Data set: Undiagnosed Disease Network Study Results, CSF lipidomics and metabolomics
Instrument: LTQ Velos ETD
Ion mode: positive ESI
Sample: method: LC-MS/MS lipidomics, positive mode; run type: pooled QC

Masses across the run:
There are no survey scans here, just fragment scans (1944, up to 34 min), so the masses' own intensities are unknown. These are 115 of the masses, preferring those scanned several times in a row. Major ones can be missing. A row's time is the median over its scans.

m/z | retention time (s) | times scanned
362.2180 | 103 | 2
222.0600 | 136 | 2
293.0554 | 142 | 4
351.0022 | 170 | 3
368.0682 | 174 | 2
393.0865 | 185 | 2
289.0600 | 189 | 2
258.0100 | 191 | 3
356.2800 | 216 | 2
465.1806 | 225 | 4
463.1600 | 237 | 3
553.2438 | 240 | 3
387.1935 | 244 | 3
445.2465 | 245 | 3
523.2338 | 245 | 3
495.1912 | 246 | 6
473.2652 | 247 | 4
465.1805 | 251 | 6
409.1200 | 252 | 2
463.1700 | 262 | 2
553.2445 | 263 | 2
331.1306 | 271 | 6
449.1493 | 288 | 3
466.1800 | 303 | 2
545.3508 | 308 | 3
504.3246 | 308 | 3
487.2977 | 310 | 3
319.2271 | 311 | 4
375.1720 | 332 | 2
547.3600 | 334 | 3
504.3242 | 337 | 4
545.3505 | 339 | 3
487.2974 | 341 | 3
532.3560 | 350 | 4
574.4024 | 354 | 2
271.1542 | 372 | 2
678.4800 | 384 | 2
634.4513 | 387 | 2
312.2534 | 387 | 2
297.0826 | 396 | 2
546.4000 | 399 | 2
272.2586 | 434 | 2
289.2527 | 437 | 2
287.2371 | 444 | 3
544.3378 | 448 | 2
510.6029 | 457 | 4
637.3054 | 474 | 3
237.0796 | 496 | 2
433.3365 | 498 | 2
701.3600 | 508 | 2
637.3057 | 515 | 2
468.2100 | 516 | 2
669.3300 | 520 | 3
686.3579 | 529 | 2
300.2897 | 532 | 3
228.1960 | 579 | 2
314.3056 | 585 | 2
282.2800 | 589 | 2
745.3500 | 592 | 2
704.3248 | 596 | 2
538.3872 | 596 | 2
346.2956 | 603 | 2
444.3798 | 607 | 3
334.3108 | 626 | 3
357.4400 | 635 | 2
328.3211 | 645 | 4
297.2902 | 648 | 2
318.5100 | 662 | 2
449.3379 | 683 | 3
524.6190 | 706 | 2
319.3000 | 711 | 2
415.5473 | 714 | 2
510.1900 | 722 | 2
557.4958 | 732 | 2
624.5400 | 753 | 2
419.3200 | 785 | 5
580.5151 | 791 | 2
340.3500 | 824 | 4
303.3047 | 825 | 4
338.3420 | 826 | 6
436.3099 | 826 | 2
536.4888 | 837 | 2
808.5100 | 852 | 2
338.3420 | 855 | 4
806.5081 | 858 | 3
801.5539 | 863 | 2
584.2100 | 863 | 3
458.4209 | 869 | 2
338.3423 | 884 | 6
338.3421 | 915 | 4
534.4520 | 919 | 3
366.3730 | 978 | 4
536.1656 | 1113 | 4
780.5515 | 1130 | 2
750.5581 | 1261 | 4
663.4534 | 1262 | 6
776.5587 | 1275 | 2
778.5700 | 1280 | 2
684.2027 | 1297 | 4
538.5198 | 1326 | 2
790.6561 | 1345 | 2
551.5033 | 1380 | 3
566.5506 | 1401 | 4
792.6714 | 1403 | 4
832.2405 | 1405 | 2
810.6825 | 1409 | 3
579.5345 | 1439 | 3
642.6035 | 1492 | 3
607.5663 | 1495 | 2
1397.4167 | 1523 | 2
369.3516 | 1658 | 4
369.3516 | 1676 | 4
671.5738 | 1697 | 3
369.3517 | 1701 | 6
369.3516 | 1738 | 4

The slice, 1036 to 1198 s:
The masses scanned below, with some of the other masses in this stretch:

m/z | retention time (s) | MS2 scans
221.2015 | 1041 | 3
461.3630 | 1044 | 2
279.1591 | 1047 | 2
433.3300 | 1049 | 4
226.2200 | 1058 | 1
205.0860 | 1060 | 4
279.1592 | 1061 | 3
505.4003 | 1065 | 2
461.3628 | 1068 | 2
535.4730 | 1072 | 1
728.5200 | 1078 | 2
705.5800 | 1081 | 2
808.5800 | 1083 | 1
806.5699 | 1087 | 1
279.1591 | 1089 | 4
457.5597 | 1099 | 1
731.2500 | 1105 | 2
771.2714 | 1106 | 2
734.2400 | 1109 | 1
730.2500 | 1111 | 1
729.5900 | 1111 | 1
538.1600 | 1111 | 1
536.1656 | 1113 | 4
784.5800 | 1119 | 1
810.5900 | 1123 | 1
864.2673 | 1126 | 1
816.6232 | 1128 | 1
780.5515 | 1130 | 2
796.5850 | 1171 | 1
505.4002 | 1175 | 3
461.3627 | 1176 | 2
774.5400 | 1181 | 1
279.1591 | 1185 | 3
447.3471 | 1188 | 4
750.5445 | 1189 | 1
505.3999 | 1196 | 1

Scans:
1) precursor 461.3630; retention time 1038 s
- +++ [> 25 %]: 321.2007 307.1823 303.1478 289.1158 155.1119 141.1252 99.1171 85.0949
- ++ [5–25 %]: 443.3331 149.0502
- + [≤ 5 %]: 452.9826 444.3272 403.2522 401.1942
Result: Tentative composition C29H49O4+. A better scan would help confirm this. Some main peaks are unassigned, so the spectrum may be mixed.

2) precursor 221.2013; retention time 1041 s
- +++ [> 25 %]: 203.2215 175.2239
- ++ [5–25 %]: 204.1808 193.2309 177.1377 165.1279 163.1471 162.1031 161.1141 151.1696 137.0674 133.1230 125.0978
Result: Not annotated.

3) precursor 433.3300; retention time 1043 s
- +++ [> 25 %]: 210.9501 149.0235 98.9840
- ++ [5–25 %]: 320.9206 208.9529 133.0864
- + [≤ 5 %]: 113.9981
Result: Tentative composition C27H45O4+.

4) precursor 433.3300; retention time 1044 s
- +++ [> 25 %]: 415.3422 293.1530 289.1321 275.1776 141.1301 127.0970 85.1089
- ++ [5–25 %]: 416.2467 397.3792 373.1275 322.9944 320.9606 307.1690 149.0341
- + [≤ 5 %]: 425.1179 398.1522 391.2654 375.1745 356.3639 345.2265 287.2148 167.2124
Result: Tentative composition C27H45O4+. A better scan would help confirm this. Some main peaks are unassigned, so the spectrum may be mixed.

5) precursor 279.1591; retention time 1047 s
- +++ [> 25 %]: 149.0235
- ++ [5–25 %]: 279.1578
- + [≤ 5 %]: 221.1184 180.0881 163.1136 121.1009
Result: [M+H]+ of C16H22O4; a weak lead is Dibutyl phthalate, CCCCOC(=O)c1ccccc1C(=O)OCCCC or something close to it. Estimated probability 0.52.

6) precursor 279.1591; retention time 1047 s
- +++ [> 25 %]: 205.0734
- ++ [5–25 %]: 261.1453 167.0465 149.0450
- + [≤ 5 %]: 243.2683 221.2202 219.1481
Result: Tentative composition C16H23O4+. A better scan would help confirm this. Some main peaks are unassigned, so the spectrum may be mixed.

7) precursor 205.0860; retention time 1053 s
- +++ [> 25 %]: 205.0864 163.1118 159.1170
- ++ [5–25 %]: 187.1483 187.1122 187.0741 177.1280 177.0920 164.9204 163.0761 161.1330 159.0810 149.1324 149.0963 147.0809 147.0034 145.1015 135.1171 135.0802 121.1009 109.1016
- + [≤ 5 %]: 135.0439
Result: Tentative composition C12H13O3+. A better scan would help confirm this.

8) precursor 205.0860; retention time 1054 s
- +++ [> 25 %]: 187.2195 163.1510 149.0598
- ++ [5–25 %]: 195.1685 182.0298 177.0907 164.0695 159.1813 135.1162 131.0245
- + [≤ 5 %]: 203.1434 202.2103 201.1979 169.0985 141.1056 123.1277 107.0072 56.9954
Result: Tentative composition C12H13O3+.

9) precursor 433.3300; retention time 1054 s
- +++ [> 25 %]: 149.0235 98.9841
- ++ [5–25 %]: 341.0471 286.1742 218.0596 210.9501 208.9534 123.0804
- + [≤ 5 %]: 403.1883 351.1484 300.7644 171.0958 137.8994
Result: Tentative composition C27H45O4+.

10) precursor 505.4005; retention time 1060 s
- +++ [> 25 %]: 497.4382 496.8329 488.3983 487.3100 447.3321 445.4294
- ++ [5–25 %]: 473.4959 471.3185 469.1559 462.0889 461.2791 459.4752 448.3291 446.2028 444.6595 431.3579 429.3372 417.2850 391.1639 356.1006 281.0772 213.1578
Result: Tentative composition C30H53N2O4+. A better scan would help confirm this.

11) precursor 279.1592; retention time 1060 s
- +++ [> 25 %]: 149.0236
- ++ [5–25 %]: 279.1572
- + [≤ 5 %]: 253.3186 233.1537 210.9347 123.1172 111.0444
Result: [M+H]+ of C16H22O4; a weak lead is Dibutyl phthalate, CCCCOC(=O)c1ccccc1C(=O)OCCCC or something close to it. Estimated probability 0.52.

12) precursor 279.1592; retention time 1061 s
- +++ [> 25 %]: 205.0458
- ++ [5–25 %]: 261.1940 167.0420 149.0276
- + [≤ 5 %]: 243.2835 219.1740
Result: Tentative composition C16H23O4+. Some main peaks are unassigned, so the spectrum may be mixed.

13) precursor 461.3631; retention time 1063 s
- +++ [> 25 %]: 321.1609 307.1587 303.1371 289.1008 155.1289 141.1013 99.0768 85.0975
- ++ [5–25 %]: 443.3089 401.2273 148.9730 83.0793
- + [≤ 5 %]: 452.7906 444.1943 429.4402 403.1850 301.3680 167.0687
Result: The ion is C29H49O4+. A better scan would help confirm this. Some main peaks are unassigned, so the spectrum may be mixed.

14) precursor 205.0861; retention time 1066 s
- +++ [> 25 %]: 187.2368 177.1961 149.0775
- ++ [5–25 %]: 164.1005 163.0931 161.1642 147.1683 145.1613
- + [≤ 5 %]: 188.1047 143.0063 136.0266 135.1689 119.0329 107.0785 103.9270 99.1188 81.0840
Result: Tentative composition C12H13O3+. A better scan would help confirm this. Some main peaks are unassigned, so the spectrum may be mixed.

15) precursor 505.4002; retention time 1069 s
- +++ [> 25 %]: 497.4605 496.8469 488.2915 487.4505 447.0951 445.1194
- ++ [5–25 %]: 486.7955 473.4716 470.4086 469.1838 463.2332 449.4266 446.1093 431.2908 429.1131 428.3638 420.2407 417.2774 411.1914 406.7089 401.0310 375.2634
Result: Tentative composition C30H53N2O4+. A better scan would help confirm this. Some main peaks are unassigned, so the spectrum may be mixed.

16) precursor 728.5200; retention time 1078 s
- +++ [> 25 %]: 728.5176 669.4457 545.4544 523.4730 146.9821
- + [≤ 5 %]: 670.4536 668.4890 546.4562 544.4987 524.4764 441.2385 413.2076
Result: C38H76NNaO8P+; most likely C38H76NO8P as [M+Na]+. No structure assigned. Estimated probability 0.90. Class: Glycerophospholipids.

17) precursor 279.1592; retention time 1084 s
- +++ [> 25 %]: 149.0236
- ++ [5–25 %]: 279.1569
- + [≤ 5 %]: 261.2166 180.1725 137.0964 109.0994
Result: [M+H]+ of C16H22O4; a weak lead is Dibutyl phthalate, CCCCOC(=O)c1ccccc1C(=O)OCCCC or something close to it. Estimated probability 0.52. Class: Benzene and substituted derivatives.

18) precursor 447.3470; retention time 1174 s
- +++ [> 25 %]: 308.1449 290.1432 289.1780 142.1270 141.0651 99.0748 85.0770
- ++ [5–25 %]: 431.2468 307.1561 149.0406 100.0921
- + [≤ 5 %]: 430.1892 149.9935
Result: Tentative composition C28H47O4+. A better scan would help confirm this. Some main peaks are unassigned, so the spectrum may be mixed.

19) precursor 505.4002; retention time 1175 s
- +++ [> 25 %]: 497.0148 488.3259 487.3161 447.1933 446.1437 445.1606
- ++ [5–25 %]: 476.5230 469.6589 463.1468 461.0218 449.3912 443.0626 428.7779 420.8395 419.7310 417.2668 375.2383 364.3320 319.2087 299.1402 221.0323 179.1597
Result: Tentative composition C30H53N2O4+. A better scan would help confirm this. Some main peaks are unassigned, so the spectrum may be mixed.

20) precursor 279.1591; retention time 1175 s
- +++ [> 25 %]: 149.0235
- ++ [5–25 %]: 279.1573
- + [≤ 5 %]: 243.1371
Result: C16H23O4+; most likely C16H22O4 as [M+H]+. No structure assigned. Estimated probability 0.80. Class: Benzene and substituted derivatives.

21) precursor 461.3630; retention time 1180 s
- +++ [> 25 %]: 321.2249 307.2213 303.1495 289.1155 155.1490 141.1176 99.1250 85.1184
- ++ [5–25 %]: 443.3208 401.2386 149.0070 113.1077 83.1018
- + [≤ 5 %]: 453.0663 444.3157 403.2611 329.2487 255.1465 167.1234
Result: Tentative composition C29H49O4+. A better scan would help confirm this. Some main peaks are unassigned, so the spectrum may be mixed.

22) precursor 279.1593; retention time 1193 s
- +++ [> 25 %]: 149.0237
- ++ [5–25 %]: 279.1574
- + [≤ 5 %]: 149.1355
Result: C16H23O4+; most likely C16H22O4 as [M+H]+. No structure assigned. Estimated probability 0.78. Class: Benzene and substituted derivatives.
Candidates for C16H22O4 [M+H]+, with the chance of each:
- Dibutyl phthalate, CCCCOC(=O)c1ccccc1C(=O)OCCCC (30%)
- Octyl hydrogen phthalate, CCCCCCCCOC(=O)c1ccccc1C(=O)O (6%)
- Diisobutyl phthalate, CC(C)COC(=O)c1ccccc1C(=O)OCC(C)C (6%)
- not listed (58%)

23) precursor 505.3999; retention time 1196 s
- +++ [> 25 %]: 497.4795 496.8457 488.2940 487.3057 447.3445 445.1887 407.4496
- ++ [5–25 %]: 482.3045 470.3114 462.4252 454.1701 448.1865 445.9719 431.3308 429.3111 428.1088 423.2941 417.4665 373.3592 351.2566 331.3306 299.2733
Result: Tentative composition C30H53N2O4+. A better scan would help confirm this.

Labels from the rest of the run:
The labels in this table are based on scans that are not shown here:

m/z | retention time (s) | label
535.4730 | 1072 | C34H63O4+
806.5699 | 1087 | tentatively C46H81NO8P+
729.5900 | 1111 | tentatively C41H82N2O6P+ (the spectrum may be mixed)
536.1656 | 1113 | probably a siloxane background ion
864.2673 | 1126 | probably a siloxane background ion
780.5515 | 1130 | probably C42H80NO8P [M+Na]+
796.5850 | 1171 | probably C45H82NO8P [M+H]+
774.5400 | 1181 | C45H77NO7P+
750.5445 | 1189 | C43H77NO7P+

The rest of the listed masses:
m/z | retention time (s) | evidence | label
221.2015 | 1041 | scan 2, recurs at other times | unassigned (perhaps background, or a peak's tail)
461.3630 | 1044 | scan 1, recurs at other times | tentatively C29H49O4+ (the spectrum may be mixed) (perhaps background, or a peak's tail)
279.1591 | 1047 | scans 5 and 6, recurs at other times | tentatively Dibutyl phthalate or an isomer, C16H22O4 [M+H]+, usually a lab contaminant (perhaps background, or a peak's tail)
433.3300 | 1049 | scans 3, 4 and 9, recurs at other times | tentatively C27H45O4+ (perhaps background, or a peak's tail)
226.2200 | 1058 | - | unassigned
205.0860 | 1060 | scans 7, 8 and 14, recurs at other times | tentatively C12H13O3+ (perhaps background, or a peak's tail)
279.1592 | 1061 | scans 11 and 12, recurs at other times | tentatively Dibutyl phthalate or an isomer, C16H22O4 [M+H]+, usually a lab contaminant (perhaps background, or a peak's tail)
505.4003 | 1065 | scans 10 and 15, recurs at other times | tentatively C30H53N2O4+ (perhaps background, or a peak's tail)
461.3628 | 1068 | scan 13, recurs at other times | probably C29H49O4+ (the spectrum may be mixed) (perhaps background, or a peak's tail)
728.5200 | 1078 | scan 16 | probably C38H76NO8P [M+Na]+
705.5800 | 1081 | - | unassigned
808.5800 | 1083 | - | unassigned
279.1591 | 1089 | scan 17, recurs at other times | tentatively Dibutyl phthalate or an isomer, C16H22O4 [M+H]+, usually a lab contaminant (perhaps background, or a peak's tail)
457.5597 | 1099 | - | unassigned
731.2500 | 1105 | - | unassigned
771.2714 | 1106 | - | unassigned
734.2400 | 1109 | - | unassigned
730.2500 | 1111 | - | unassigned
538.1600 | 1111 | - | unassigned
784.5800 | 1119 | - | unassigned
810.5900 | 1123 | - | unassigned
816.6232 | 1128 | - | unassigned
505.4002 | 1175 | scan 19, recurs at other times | tentatively C30H53N2O4+ (the spectrum may be mixed) (perhaps background, or a peak's tail)
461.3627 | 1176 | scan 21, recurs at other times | tentatively C29H49O4+ (the spectrum may be mixed) (perhaps background, or a peak's tail)
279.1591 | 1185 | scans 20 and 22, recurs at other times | probably C16H22O4 [M+H]+ (perhaps background, or a peak's tail)
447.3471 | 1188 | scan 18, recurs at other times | tentatively C28H47O4+ (the spectrum may be mixed) (perhaps background, or a peak's tail)
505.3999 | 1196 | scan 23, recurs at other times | tentatively C30H53N2O4+ (perhaps background, or a peak's tail)